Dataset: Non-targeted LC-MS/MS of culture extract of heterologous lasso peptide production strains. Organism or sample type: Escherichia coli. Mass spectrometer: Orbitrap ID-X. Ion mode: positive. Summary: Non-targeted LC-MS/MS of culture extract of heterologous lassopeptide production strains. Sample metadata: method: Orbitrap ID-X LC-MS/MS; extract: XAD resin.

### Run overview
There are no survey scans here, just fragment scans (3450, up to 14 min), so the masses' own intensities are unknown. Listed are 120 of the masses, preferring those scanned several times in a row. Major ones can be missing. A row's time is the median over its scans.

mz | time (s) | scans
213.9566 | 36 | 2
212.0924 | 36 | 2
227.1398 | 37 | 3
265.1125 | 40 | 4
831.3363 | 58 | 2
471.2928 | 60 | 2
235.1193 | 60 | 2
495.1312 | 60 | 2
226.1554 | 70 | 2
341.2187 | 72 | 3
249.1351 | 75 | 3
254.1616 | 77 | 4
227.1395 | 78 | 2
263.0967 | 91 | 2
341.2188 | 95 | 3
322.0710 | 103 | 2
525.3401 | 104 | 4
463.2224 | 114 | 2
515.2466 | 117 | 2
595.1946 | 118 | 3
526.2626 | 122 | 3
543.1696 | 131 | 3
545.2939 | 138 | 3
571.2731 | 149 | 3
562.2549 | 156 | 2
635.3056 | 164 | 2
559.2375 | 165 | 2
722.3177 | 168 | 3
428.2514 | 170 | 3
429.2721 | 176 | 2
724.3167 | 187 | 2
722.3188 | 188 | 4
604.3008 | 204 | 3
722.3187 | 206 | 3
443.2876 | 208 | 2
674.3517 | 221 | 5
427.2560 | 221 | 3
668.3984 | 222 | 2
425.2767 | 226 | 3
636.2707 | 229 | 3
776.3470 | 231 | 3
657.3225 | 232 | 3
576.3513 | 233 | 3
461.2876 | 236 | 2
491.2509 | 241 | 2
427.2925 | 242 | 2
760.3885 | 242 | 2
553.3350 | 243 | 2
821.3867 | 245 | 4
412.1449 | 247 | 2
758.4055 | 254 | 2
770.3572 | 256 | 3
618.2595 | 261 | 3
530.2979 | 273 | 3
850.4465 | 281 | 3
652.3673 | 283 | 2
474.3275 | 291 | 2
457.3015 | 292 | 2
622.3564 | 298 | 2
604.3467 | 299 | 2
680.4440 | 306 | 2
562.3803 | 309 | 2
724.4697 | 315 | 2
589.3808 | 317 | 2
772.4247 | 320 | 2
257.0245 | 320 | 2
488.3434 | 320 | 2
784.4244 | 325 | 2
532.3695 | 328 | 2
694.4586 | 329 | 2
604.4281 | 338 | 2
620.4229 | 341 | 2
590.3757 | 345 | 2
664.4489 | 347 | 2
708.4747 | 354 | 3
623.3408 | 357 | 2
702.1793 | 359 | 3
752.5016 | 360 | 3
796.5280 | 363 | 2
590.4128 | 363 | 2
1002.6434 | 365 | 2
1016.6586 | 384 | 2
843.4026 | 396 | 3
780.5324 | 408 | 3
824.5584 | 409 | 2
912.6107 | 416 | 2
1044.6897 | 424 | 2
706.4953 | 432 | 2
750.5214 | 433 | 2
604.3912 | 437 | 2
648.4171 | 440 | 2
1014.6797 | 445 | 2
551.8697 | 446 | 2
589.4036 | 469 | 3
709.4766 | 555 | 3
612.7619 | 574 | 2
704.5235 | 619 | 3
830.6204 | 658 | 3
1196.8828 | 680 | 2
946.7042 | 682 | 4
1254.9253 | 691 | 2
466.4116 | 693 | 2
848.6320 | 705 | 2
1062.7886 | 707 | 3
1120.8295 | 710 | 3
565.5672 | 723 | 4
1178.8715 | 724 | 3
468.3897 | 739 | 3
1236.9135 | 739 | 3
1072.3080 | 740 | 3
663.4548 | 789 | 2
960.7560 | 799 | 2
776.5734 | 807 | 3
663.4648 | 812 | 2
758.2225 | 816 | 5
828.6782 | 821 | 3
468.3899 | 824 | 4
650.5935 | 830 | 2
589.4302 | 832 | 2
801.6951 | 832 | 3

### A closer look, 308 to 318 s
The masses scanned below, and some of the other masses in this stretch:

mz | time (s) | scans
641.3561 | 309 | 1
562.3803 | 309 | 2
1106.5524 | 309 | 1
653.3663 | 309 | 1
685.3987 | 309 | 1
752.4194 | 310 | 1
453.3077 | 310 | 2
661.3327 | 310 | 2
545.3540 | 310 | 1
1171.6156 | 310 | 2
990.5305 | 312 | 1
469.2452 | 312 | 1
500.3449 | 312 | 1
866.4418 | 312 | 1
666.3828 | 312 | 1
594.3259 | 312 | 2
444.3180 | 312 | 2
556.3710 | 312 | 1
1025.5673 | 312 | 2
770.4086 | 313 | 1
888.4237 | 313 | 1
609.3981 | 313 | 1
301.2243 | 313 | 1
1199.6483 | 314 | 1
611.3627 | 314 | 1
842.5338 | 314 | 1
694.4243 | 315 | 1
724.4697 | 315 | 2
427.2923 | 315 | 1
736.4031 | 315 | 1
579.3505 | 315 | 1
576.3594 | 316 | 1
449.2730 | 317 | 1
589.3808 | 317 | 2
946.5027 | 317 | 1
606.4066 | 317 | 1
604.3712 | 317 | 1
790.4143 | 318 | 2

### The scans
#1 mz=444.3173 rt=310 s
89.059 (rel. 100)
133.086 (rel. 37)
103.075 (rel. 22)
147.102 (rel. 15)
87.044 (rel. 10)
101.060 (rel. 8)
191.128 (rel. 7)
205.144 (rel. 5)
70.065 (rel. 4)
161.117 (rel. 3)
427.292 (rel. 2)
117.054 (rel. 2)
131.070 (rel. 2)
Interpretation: Ion C20H46NO9+, likely [M+NH4]+ of C20H42O9; structure open. Class: Organooxygen compounds.
Fragment ions: 87.044 C4H7O2+; 89.059 C4H9O2+; 101.060 C5H9O2+; 103.075 C5H11O2+; 147.102 C7H15O3+; 191.128 C9H19O4+; 205.144 C10H21O4+

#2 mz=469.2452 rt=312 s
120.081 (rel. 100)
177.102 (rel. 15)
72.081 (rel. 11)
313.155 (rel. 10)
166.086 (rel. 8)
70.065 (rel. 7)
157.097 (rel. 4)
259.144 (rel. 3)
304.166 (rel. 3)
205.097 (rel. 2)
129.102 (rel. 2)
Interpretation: Ion C25H33N4O5+, likely [M+H]+ of C25H32N4O5; structure open. Class: Polypeptides.
Fragment ions: 70.065 C4H8N+; 72.081 C4H10N+; 120.081 C8H10N+; 166.086 C9H12NO2+; 177.102 C10H13N2O+; 313.155 C18H21N2O3+ (loss of C7H12N2O2)
Structure candidates for C25H32N4O5 [M+H]+, most likely first: CC(C)C(N)C(=O)NCC(=O)NC(Cc1ccccc1)C(=O)NC(Cc1ccccc1)C(=O)O 0.45; CCCC(N)C(=O)NCC(=O)NC(Cc1ccccc1)C(=O)NC(Cc1ccccc1)C(=O)O 0.09; something else 0.46

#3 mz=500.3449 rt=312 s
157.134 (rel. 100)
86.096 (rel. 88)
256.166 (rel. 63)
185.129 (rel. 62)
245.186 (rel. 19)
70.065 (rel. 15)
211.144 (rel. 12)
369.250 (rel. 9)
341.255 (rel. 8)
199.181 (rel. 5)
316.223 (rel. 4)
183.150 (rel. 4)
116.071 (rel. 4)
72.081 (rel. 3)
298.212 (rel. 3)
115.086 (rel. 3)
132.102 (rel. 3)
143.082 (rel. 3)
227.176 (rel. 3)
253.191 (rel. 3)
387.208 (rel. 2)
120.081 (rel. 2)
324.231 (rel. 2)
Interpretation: Ion C24H46N5O6+, likely [M+H]+ of C24H45N5O6; structure open.
Fragment ions: 70.065 C4H8N+; 86.096 C5H12N+; 157.134 C8H17N2O+; 185.129 C9H17N2O2+; 199.181 C11H23N2O+; 211.144 C11H19N2O2+; 245.186 C12H25N2O3+; 256.166 C12H22N3O3+; 316.223 C15H30N3O4+ (loss of C9H16N2O2); 341.255 C17H33N4O3+ (loss of C7H13NO3); 369.250 C18H33N4O4+ (loss of C6H13NO2)

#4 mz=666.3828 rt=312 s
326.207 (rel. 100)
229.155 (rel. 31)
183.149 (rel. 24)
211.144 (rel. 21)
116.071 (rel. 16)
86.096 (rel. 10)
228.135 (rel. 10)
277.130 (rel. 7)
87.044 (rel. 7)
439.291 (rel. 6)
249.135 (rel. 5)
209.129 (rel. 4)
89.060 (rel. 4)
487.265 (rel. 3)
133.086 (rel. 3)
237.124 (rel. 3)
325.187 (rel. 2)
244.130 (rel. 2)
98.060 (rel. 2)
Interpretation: Ion C31H52N7O9+, likely [M+H]+ of C31H51N7O9; structure open.
Fragment ions: 86.096 C5H12N+; 87.044 C4H7O2+; 116.071 C5H10NO2+; 183.149 C10H19N2O+; 209.129 C11H17N2O2+; 211.144 C11H19N2O2+; 228.135 C10H18N3O3+; 229.155 C11H21N2O3+; 249.135 C12H17N4O2+; 277.130 C13H17N4O3+

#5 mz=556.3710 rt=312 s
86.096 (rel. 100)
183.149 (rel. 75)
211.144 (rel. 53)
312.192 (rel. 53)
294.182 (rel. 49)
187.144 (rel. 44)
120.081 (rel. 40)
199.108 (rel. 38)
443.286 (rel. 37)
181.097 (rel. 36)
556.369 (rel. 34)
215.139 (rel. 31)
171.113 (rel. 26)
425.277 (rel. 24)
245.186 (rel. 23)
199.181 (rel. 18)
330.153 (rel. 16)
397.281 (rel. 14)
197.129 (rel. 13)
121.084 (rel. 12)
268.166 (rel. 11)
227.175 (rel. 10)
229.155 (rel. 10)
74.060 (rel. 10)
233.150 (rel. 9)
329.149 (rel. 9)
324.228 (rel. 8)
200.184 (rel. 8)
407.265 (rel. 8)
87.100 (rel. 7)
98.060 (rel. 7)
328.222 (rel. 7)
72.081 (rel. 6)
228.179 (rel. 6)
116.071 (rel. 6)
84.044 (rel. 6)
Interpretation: Ion C27H50N5O7+, likely [M+H]+ of C27H49N5O7; structure open. Class: Polypeptides.
Fragment ions: 72.081 C4H10N+; 74.060 C3H8NO+; 84.044 C4H6NO+; 86.096 C5H12N+; 98.060 C5H8NO+; 116.071 C5H10NO2+; 120.081 C8H10N+; 171.113 C8H15N2O2+; 181.097 C9H13N2O2+; 183.149 C10H19N2O+; 187.144 C9H19N2O2+; 197.129 C10H17N2O2+; 199.108 C9H15N2O3+; 199.181 C11H23N2O+; 211.144 C11H19N2O2+; 215.139 C10H19N2O3+; 227.175 C12H23N2O2+; 229.155 C11H21N2O3+; 233.150 C10H21N2O4+; 245.186 C12H25N2O3+; 268.166 C13H22N3O3+; 294.182 C15H24N3O3+; 312.192 C15H26N3O4+; 324.228 C17H30N3O3+; 328.222 C16H30N3O4+; 330.153 C13H22N4O6+•; 397.281 C20H37N4O4+ (loss of C7H13NO3); 407.265 C21H35N4O4+ (loss of C6H15NO3); 425.277 C21H37N4O5+ (loss of C6H13NO2); 443.286 C21H39N4O6+ (loss of C6H11NO); 556.369 C27H50N5O7+ precursor

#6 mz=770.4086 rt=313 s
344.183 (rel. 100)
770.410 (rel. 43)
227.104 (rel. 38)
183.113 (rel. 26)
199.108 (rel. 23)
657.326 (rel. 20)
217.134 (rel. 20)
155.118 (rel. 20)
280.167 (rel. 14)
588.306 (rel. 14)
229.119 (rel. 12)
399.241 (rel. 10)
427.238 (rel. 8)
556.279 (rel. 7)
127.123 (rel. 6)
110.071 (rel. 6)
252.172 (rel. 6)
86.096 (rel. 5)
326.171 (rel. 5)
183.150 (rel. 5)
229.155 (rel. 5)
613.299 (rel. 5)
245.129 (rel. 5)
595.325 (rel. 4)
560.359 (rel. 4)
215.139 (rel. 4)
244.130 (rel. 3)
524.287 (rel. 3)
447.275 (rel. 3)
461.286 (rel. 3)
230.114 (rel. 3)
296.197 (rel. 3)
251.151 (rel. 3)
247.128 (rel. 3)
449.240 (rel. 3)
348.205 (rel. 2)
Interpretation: Ion C38H56N7O10+, likely [M+H]+ of C38H55N7O10; structure open.
Fragment ions: 86.096 C5H12N+; 110.071 C5H8N3+; 127.123 C7H15N2+; 155.118 C8H15N2O+; 183.113 C9H15N2O2+; 183.150 C10H19N2O+; 199.108 C9H15N2O3+; 217.134 C13H17N2O+; 229.155 C11H21N2O3+; 245.129 C14H17N2O2+; 427.238 C28H31N2O2+; 770.410 C38H56N7O10+ precursor

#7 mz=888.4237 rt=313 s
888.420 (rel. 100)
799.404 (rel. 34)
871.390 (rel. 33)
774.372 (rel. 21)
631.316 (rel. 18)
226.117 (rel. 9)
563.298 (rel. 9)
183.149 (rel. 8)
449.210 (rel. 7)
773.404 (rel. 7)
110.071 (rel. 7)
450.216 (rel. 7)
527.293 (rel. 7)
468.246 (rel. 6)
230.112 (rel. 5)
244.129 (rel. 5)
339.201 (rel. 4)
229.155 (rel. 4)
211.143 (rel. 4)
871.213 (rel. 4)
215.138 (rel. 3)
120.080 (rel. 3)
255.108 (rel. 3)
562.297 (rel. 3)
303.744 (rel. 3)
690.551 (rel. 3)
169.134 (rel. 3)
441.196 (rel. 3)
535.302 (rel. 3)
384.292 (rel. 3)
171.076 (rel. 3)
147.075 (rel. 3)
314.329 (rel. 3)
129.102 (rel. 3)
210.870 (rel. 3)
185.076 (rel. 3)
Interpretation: By mass alone: 171.076 C7H11N2O3+, 169.134 C9H17N2O+, 110.071 C5H8N3+. Possible markers: 110.071 (histidine immonium). Formula: undetermined. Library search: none.

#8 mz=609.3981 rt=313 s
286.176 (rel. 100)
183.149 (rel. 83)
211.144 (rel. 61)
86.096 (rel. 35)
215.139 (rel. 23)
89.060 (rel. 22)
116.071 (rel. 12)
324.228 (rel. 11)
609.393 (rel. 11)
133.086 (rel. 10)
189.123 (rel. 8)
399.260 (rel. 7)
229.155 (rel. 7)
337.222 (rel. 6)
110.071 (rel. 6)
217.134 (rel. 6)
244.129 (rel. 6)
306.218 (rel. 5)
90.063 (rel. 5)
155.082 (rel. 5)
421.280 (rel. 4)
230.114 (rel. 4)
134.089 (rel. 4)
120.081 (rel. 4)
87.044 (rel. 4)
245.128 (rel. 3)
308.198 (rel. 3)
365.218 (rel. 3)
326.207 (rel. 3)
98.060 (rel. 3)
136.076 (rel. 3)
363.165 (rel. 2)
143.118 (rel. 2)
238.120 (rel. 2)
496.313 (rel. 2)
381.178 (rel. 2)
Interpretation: Ion C30H53N6O7+, likely [M+H]+ of C30H52N6O7; structure open. Class: Polypeptides.
Fragment ions: 86.096 C5H12N+; 110.071 C5H8N3+; 116.071 C5H10NO2+; 155.082 C7H11N2O2+; 183.149 C10H19N2O+; 189.123 C8H17N2O3+; 211.144 C11H19N2O2+; 215.139 C10H19N2O3+; 217.134 C13H17N2O+; 229.155 C11H21N2O3+; 230.114 C9H16N3O4+; 244.129 C10H18N3O4+; 286.176 C13H24N3O4+; 306.218 C17H28N3O2+; 324.228 C17H30N3O3+; 399.260 C19H35N4O5+; 421.280 C22H37N4O4+ (loss of C8H16N2O3); 609.393 C30H53N6O7+ precursor

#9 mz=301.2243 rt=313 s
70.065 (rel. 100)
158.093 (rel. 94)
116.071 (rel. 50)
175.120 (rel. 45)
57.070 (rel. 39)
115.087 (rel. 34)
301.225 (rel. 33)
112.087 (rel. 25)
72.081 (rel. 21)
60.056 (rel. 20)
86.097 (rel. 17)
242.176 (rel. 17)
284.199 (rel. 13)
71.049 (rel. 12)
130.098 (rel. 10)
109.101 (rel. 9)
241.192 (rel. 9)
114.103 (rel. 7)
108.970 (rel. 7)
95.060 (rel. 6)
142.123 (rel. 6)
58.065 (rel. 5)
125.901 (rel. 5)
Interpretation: Ion C14H29N4O3+, likely [M+H]+ of C14H28N4O3; structure open. Class: Carboxylic acids and derivatives.
Fragment ions: 57.070 C4H9+; 58.065 C3H8N+; 70.065 C4H8N+; 71.049 C4H7O+; 72.081 C4H10N+; 86.097 C5H12N+; 95.060 C5H7N2+; 109.101 C8H13+ (loss of C6H16N4O3); 112.087 C5H10N3+ (loss of C9H19NO3); 114.103 C5H12N3+ (loss of C9H17NO3); 115.087 C5H11N2O+ (loss of C9H18N2O2); 116.071 C5H10NO2+ (loss of C9H19N3O); 130.098 C5H12N3O+ (loss of C9H17NO2); 142.123 C8H16NO+ (loss of C6H13N3O2); 158.093 C6H12N3O2+ (loss of C8H17NO); 175.120 C6H15N4O2+ (loss of C8H14O); 241.192 C13H25N2O2+ (loss of CH4N2O); 242.176 C13H24NO3+ (loss of CH5N3); 301.225 C14H29N4O3+ precursor
Structure candidates for C14H28N4O3 [M+H]+, most likely first: 5-(diaminomethylideneamino)-2-(octanoylamino)pentanoic acid, CCCCCCCC(=O)NC(CCCNC(=N)N)C(=O)O (in silico) 0.12; something else 0.88

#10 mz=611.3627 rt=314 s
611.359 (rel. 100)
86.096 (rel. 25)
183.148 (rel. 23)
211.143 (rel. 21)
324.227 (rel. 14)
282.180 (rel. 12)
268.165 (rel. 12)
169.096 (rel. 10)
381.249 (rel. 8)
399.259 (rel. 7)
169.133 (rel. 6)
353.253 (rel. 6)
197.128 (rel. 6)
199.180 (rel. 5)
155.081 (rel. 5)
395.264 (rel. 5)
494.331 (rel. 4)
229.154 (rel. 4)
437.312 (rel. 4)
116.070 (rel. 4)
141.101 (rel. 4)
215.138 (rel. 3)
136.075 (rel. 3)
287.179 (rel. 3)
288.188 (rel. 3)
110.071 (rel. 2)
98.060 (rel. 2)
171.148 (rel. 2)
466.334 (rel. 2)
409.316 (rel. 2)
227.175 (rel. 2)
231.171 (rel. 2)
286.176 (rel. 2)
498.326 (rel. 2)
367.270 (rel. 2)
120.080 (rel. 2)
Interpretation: By mass alone: 120.080 C8H10N+, 116.070 C5H10NO2+, 86.096 C5H12N+. Possible markers: 86.096 (leucine or isoleucine immonium). Formula: undetermined. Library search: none.

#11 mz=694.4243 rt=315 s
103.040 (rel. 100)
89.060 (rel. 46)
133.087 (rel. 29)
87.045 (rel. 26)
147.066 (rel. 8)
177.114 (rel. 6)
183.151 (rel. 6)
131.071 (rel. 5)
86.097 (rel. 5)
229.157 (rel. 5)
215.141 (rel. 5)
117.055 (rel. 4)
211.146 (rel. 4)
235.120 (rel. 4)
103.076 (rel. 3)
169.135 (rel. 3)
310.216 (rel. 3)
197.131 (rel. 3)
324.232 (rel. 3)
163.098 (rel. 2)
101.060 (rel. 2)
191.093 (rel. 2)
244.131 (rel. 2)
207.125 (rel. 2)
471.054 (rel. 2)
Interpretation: Ion C30H64NO16+, likely [M+NH4]+ of C30H60O16; structure open. Class: Carboxylic acids and derivatives.
Fragment ions: 87.045 C4H7O2+; 89.060 C4H9O2+; 103.040 C4H7O3+; 117.055 C5H9O3+; 131.071 C6H11O3+
Structure candidates for C30H60O16 [M+NH4]+, most likely first: CCOC(=O)COCCOCCOCCOCCOCCOCCOCCOCCOCCOCCOCCOCCOCCO (in silico) 0.11; COCCOCCOCCOCCOCCOCCOCCOCCOCCOCCOCCOCCOCCOCC(=O)OC 0.04; something else 0.85

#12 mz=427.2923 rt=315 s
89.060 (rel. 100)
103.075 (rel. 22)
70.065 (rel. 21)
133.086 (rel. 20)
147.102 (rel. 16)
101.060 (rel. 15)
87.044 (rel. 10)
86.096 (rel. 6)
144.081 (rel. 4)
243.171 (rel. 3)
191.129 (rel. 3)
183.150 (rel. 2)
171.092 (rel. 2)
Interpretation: Elutes with scan 1, and the two masses fit one molecule, C20H42O9, as [M+NH4]+ there and [M+H]+ here. From this scan alone: By mass alone: 147.102 C7H15O3+, 103.075 C5H11O2+, 101.060 C5H9O2+, 89.060 C4H9O2+, 87.044 C4H7O2+, 86.096 C5H12N+, 70.065 C4H8N+. Possible markers: 89.060 (polyethylene glycol unit), 70.065 (proline immonium). Ranked ion formulas (unconfirmed): C21H39N4O5+ 0.41. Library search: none.

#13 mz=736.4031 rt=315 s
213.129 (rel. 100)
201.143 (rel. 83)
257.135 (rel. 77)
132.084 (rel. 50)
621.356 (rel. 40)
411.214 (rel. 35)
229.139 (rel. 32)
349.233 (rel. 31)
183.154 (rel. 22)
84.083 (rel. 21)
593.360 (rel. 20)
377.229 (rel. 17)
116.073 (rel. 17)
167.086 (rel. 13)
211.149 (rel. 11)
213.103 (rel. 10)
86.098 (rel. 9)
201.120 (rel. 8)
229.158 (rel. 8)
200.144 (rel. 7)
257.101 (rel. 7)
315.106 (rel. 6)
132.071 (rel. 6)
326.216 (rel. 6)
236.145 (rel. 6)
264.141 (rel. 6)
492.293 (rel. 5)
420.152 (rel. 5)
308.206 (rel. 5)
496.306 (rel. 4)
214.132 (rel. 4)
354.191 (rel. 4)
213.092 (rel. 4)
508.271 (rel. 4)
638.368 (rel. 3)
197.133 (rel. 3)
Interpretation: Best ion formula, uncertain: C36H55N7NaO8+. This ion alone may not settle the call.
Fragment ions: 167.086 C13H11+; 200.144 C14H18N+; 229.139 C6H18N6NaO2+; 229.158 C16H21O+; 264.141 C7H18N7O4+

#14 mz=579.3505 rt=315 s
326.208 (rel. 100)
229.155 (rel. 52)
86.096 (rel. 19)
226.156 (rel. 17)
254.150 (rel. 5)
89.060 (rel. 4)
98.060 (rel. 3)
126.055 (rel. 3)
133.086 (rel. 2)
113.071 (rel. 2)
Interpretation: Ion C28H47N6O7+, likely [M+H]+ of C28H46N6O7; structure open. Class: Polypeptides.
Fragment ions: 86.096 C5H12N+; 226.156 C11H20N3O2+; 229.155 C11H21N2O3+; 254.150 C12H20N3O3+; 326.208 C16H28N3O4+

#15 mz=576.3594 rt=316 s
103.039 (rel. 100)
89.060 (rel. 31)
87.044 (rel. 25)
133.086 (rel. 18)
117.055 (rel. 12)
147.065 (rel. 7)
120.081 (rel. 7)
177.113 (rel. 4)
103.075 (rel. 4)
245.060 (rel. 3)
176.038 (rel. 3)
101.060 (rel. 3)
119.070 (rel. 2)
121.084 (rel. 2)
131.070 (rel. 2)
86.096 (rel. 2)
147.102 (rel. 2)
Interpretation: Ion C25H54NO13+, likely [M+NH4]+ of C25H50O13; structure open.
Fragment ions: 87.044 C4H7O2+; 89.060 C4H9O2+; 103.039 C4H7O3+; 117.055 C5H9O3+; 147.065 C6H11O4+

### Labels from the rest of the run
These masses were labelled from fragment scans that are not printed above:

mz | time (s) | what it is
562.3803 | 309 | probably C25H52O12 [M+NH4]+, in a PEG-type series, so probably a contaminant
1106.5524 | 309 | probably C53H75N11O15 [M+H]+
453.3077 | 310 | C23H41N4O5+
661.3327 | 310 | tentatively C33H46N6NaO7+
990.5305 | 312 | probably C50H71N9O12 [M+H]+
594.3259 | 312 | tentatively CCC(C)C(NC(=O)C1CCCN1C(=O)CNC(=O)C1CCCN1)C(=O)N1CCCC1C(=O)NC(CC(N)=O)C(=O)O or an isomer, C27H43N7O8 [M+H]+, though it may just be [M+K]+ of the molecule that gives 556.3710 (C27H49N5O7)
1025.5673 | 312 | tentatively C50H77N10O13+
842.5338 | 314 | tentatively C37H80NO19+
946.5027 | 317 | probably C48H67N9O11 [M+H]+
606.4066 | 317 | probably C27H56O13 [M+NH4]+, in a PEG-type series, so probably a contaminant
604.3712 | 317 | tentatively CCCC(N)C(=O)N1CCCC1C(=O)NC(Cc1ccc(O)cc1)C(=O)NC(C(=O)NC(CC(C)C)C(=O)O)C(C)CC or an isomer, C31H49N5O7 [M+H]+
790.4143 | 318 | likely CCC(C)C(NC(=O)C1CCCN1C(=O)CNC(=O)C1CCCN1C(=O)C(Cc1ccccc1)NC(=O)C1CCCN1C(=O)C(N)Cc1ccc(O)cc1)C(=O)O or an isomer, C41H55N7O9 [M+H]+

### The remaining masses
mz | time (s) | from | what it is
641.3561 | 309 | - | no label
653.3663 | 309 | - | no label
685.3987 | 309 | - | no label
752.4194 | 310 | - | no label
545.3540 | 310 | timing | probably [M+H]+ of the molecule that gives 562.3803 (C25H52O12), in a PEG-type series, so probably a contaminant
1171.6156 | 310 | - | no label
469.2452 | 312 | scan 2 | probably C25H32N4O5 [M+H]+
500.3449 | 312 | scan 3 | probably C24H45N5O6 [M+H]+
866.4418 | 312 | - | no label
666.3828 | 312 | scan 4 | probably C31H51N7O9 [M+H]+
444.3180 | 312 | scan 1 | probably C20H42O9 [M+NH4]+, in a PEG-type series, so probably a contaminant
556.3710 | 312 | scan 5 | probably C27H49N5O7 [M+H]+
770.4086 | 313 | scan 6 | probably C38H55N7O10 [M+H]+
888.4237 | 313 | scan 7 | no label
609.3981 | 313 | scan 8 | probably C30H52N6O7 [M+H]+
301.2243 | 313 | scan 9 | probably C14H28N4O3 [M+H]+
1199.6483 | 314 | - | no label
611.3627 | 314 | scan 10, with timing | probably [M+Na]+ of the molecule that gives 606.4066 (C27H56O13), in a PEG-type series, so probably a contaminant
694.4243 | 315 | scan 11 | probably C30H60O16 [M+NH4]+
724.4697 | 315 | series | likely a PEG-type polymer or detergent, one of a series 44.026 Da apart in neutral mass
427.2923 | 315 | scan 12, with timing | probably [M+H]+ of the molecule that gives 444.3180 (C20H42O9), in a PEG-type series, so probably a contaminant
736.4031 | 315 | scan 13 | tentatively C36H55N7NaO8+
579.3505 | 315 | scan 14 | probably C28H46N6O7 [M+H]+
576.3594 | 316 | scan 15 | probably C25H50O13 [M+NH4]+, in a PEG-type series, so probably a contaminant
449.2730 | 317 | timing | probably [M+Na]+ of the molecule that gives 444.3180 (C20H42O9), in a PEG-type series, so probably a contaminant
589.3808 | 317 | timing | probably [M+H]+ of the molecule that gives 606.4066 (C27H56O13), in a PEG-type series, so probably a contaminant

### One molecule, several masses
- At 309 s, 2 masses probably come from one molecule, C25H52O12, in a PEG-type series, so probably a contaminant: 562.3803 [M+NH4]+ and 545.3540 [M+H]+.
- At 312 s, 3 masses probably come from one molecule, C20H42O9, in a PEG-type series, so probably a contaminant: 444.3180 [M+NH4]+, 427.2923 [M+H]+ and 449.2730 [M+Na]+.
- At 317 s, 3 masses probably come from one molecule, C27H56O13, in a PEG-type series, so probably a contaminant: 606.4066 [M+NH4]+, 589.3808 [M+H]+ and 611.3627 [M+Na]+.